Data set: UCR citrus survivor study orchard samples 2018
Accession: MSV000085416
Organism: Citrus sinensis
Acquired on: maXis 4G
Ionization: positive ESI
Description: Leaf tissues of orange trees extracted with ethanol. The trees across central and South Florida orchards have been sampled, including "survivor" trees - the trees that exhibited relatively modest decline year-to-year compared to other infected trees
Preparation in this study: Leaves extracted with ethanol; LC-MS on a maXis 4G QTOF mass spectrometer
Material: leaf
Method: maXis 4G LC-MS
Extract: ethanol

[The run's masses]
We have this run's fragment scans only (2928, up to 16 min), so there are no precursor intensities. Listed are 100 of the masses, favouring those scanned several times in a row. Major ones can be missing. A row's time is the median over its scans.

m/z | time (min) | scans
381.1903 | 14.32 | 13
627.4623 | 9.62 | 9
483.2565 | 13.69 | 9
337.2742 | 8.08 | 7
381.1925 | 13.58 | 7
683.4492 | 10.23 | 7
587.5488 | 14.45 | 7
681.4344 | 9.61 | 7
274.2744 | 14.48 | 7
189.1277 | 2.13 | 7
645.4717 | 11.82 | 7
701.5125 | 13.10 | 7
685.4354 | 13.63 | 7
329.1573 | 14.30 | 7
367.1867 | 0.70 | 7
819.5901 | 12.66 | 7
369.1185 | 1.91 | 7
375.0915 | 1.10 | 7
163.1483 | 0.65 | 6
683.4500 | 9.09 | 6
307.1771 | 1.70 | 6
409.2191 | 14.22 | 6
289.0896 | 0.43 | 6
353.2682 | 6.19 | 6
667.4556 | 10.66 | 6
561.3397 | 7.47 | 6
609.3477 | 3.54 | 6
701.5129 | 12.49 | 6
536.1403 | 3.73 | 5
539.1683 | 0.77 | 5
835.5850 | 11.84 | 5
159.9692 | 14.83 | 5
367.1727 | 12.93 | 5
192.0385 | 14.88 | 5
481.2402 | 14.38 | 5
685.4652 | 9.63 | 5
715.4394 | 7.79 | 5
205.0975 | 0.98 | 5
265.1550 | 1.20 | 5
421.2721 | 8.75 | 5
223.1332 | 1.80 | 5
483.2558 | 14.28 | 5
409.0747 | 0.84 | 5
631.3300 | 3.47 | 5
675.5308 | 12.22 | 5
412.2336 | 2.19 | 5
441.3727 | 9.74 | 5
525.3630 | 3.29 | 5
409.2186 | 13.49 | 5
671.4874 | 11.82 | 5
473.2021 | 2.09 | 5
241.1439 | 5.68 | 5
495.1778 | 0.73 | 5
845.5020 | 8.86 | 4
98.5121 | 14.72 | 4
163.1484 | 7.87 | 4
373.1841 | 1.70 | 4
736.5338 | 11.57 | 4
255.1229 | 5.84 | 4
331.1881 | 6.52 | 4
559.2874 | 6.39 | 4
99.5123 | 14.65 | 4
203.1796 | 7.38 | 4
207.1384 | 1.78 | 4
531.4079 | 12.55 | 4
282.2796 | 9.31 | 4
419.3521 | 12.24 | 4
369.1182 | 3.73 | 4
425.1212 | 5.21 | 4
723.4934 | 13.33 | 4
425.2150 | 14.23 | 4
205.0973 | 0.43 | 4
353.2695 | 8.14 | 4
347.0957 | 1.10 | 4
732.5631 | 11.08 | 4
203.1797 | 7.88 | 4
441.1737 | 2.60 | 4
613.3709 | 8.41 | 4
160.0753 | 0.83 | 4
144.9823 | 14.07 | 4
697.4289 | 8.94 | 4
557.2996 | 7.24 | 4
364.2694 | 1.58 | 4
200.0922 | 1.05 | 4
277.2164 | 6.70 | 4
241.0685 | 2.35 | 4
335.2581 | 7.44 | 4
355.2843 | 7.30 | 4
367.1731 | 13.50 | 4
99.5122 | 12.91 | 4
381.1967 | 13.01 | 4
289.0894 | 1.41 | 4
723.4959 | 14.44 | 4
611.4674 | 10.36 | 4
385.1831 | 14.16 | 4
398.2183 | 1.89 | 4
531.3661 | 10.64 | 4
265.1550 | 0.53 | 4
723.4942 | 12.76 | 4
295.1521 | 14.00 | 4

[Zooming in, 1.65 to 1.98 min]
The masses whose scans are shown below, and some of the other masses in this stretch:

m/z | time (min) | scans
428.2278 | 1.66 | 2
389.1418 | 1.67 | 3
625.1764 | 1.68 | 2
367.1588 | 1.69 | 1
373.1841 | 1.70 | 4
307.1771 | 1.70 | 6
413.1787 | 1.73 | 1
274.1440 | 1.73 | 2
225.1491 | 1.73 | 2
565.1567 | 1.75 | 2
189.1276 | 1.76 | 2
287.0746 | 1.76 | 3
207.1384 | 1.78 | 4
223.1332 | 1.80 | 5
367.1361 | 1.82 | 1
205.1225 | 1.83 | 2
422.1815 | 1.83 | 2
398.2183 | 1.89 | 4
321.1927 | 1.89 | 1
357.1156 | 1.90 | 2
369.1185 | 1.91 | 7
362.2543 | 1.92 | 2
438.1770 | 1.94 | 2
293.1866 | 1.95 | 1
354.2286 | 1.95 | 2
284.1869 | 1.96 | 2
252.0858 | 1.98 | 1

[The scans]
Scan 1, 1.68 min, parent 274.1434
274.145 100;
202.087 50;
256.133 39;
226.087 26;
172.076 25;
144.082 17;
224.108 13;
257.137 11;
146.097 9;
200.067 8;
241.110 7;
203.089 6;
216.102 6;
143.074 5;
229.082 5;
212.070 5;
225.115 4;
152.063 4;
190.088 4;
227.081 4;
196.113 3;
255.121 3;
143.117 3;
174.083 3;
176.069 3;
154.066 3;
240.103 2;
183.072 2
Precursor loses H2O to 256.133. Fragments with one fitting formula: 146.097 C10H12N+.

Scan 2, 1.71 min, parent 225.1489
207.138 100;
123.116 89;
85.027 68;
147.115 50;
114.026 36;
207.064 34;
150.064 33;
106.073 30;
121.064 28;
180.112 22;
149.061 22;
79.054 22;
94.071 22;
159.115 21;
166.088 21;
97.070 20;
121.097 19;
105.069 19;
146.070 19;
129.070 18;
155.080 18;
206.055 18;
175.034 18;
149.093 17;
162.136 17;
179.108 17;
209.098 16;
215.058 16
Ion formula C13H21O3+; adduct and structure open. Much of the strong signal is not assigned to this ion.

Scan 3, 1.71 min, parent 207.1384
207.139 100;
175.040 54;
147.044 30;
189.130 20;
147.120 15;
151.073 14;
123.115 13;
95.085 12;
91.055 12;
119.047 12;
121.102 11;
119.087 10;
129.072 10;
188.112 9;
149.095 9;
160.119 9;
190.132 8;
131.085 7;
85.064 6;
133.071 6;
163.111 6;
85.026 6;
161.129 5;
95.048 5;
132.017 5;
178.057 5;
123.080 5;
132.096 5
Ion formula C13H19O2+; adduct and structure open. A better scan would help confirm this.

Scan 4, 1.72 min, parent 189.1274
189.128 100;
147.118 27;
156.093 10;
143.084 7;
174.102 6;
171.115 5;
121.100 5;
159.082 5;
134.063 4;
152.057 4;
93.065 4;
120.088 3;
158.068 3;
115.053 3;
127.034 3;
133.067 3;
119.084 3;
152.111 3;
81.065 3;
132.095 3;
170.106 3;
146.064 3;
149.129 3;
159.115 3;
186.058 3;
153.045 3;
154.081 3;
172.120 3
Ion formula probably C13H17O+.

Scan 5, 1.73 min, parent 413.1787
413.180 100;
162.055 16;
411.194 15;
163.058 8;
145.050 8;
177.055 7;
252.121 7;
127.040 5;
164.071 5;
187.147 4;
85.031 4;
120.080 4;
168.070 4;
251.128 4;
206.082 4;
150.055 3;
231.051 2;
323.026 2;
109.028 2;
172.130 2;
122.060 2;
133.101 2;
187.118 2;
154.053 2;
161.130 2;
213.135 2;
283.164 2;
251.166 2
Fragments with one fitting formula: 133.101 C10H13+, 120.080 C8H10N+. Often a marker: 120.080 (phenylalanine immonium); isomers are possible.

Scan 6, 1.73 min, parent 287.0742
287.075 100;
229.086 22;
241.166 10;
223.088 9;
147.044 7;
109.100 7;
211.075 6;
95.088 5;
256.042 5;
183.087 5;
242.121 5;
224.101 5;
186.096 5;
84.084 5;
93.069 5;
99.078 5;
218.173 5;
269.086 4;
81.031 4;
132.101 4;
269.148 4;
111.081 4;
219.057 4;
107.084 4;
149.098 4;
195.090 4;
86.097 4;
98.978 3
Fragments with one fitting formula: 93.069 C7H9+, 86.097 C5H12N+. Often a marker: 86.097 (leucine or isoleucine immonium); isomers are possible.

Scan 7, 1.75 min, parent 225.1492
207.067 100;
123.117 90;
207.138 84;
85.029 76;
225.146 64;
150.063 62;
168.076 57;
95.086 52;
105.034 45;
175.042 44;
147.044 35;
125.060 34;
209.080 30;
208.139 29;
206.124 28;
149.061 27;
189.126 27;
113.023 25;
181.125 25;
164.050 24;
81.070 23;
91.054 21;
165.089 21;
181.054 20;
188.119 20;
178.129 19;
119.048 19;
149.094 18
Precursor loses H2O to 207.138. Fragments with one fitting formula: 125.060 C7H9O2+, 123.117 C9H15+, 113.023 C5H5O3+, 95.086 C7H11+, 91.054 C7H7+, 85.029 C4H5O2+, 81.070 C6H9+. Often a marker: 91.054 (benzyl or tropylium); isomers are possible.

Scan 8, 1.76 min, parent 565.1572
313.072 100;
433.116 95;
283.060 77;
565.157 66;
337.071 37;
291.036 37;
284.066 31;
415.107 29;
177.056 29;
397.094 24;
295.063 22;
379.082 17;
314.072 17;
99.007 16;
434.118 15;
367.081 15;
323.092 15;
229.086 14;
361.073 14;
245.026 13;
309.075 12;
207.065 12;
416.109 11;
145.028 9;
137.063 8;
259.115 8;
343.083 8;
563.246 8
Ion formula probably C26H29O14+. A better scan would help confirm this.

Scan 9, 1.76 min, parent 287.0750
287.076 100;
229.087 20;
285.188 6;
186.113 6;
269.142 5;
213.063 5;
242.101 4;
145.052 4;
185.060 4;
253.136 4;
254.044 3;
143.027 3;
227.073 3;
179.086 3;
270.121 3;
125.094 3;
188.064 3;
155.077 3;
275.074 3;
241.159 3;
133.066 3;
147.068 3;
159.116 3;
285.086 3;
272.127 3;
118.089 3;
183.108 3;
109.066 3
No confident match or formula.

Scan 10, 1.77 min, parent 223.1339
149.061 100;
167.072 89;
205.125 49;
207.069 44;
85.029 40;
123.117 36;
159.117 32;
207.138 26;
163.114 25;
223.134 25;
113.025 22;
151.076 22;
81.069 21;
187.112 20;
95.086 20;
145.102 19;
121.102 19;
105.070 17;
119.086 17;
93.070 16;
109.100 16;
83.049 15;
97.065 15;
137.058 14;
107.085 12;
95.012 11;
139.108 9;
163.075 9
Ion formula probably C13H19O3+. A better scan would help confirm this.
Fragment ions:
81.069: C6H9+
83.049: C5H7O+
85.029: C4H5O2+
93.070: C7H9+
95.086: C7H11+
97.065: C6H9O+
105.070: C8H9+
107.085: C8H11+
119.086: C9H11+
123.117: C9H15+
145.102: C11H13+ loss of C2H6O3
149.061: C9H9O2+ loss of C4H10O
151.076: C9H11O2+ loss of C4H8O
159.117: C12H15+ loss of CH2O2 + H2O
163.075: C10H11O2+ loss of C3H8O
187.112: C13H15O+ loss of 2 H2O
223.134: C13H19O3+ (precursor)

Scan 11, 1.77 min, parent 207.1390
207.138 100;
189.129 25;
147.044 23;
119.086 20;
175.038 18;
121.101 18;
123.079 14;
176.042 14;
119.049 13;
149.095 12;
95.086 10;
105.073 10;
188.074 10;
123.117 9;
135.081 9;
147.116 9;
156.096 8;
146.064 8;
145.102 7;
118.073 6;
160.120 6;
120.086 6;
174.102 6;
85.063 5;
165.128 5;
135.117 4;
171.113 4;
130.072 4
Ion formula C13H19O2+; adduct and structure open. A better scan would help confirm this.

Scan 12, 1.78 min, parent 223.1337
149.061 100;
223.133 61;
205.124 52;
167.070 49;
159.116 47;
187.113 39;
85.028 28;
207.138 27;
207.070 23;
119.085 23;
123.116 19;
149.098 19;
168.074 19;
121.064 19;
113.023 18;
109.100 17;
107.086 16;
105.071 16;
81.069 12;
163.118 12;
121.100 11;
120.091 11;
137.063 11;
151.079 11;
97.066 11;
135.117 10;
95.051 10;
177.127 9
Ion formula C13H19O3+; adduct and structure open. A better scan would help confirm this.

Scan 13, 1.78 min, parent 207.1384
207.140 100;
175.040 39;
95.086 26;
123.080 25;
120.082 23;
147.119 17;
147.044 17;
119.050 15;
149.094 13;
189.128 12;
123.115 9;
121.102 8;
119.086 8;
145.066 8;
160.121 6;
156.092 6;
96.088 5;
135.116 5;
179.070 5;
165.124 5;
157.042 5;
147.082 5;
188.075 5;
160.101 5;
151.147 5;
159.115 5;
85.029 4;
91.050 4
Precursor loses H2O to 189.128. Fragments with one fitting formula: 135.116 C10H15+, 119.086 C9H11+, 95.086 C7H11+, 85.029 C4H5O2+.

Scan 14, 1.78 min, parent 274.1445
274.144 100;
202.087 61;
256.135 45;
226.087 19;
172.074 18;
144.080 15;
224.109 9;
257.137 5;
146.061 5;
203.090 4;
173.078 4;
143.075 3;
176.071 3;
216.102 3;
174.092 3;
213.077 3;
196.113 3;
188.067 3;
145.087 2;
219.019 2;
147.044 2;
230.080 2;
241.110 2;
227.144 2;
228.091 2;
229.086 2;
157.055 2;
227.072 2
Ion formula C16H20NO3+; adduct and structure open. A better scan would help confirm this.
Fragment ions:
144.080: C10H10N+
176.071: C10H10NO2+ loss of C6H10O
196.113: C14H14N+ loss of C2H6O3
202.087: C12H12NO2+ loss of C4H8O
216.102: C13H14NO2+ loss of C3H6O
226.087: C14H12NO2+
274.144: C16H20NO3+ (precursor)
Chance of each structure:
0.11 OC1CCC23CCN(Cc4cc5c(cc42)OCO5)C3C1 as [M+H]+
0.10 Edulinine, COc1c(CC(O)C(C)(C)O)c(=O)n(C)c2ccccc12 as [M+H-H2O]+
0.03 COc1c(C=CC(C)(C)O)c(=O)n(C)c2ccccc12 as [M+H]+
0.03 C=C(C)C(O)Cc1c(OC)c2ccccc2n(C)c1=O as [M+H]+
0.73 other

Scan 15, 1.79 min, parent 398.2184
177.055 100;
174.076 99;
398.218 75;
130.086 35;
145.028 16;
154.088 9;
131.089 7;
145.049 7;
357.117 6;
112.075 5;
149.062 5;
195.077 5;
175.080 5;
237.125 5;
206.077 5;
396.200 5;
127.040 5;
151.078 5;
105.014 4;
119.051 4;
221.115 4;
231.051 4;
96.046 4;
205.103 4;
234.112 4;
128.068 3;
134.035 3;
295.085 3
Ion formula probably C20H32NO7+. A better scan would help confirm this.
Fragment ions:
112.075: C6H10NO+
130.086: C6H12NO2+
145.028: C9H5O2+
145.049: C6H9O4+
174.076: C7H12NO4+
177.055: C10H9O3+
398.218: C20H32NO7+ (precursor)

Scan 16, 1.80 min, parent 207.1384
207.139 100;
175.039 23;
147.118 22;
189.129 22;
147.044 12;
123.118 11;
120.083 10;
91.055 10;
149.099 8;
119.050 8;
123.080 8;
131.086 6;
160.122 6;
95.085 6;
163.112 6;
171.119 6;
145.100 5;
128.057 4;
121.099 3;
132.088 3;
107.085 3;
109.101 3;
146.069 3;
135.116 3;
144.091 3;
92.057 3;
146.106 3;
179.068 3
Ion formula C13H19O2+; adduct and structure open. A better scan would help confirm this.

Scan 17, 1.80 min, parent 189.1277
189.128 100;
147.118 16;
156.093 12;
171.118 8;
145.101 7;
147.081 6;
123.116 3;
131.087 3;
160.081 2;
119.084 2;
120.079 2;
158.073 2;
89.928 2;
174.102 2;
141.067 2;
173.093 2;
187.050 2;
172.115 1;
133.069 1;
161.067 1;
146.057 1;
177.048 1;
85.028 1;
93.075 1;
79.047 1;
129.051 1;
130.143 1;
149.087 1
Ion formula C13H17O+; adduct and structure open. A better scan would help confirm this.

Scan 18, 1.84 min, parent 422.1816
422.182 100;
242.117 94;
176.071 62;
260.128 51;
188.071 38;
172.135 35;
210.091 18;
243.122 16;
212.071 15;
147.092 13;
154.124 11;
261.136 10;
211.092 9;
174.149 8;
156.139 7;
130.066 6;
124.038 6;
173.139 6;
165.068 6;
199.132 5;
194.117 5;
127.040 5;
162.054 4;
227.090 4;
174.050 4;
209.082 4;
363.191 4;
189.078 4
C21H28NO8+; most likely C21H27NO8 as [M+H]+. No structure assigned. A better scan would help confirm this.
Fragment ions:
130.066: C9H8N+
156.139: C9H18NO+
162.054: C9H8NO2+
174.149: C9H20NO2+
176.071: C10H10NO2+
188.071: C11H10NO2+
194.117: C11H16NO2+
199.132: C11H19O3+
209.082: C11H13O4+
210.091: C14H12NO+
212.071: C13H10NO2+
242.117: C15H16NO2+
260.128: C15H18NO3+
261.136: C15H19NO3+•
422.182: C21H28NO8+ (precursor)

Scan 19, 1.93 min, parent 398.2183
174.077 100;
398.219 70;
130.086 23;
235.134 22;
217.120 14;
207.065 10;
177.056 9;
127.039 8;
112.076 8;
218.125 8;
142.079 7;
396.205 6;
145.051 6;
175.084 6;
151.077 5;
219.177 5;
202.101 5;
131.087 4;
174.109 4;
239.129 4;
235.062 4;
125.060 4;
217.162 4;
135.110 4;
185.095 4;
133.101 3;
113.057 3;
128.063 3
Ion formula probably C20H32NO7+. A better scan would help confirm this.

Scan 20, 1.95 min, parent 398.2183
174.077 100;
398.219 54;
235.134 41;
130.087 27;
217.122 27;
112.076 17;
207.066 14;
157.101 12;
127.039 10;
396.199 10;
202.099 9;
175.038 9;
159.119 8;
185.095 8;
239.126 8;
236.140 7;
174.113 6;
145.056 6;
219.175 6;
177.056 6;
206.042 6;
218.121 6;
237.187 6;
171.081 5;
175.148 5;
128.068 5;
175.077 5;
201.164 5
Ion formula probably C20H32NO7+. A better scan would help confirm this.
Fragment ions:
112.076: C6H10NO+
127.039: C6H7O3+
130.087: C6H12NO2+
157.101: C12H13+
171.081: C12H11O+
174.113: C8H16NO3+
175.038: C10H7O3+
175.148: C13H19+
201.164: C15H21+
217.122: C14H17O2+
219.175: C15H23O+
235.134: C14H19O3+
398.219: C20H32NO7+ (precursor)

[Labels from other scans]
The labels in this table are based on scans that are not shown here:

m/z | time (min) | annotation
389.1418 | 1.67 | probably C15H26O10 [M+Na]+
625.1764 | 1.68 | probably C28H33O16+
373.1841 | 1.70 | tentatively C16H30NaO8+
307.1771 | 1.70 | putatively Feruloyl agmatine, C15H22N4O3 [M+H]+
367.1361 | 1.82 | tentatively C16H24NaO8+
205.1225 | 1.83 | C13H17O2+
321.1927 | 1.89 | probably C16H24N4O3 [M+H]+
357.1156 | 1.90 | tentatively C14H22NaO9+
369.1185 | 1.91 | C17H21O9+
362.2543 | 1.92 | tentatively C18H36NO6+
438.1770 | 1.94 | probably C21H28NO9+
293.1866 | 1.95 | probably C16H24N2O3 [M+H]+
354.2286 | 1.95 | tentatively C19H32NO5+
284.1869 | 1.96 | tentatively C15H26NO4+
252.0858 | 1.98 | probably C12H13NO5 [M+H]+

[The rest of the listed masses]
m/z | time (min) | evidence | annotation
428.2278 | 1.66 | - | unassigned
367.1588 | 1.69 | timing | probably [M+H]+ of the molecule that gives 389.1418 (C15H26O10)
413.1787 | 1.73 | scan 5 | unassigned
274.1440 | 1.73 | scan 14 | probably C16H20NO3+
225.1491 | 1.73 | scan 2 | probably C13H21O3+ (the spectrum may be mixed)
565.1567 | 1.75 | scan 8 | tentatively C26H29O14+
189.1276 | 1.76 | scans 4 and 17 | tentatively C13H17O+
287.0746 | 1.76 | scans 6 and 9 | unassigned
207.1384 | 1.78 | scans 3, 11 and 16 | probably C13H19O2+
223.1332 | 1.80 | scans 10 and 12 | tentatively C13H19O3+
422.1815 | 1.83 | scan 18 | probably C21H27NO8 [M+H]+
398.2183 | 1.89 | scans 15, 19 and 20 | tentatively C20H32NO7+

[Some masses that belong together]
- At 1.67 min, 2 masses probably come from one molecule, C15H26O10: 389.1418 [M+Na]+ and 367.1588 [M+H]+.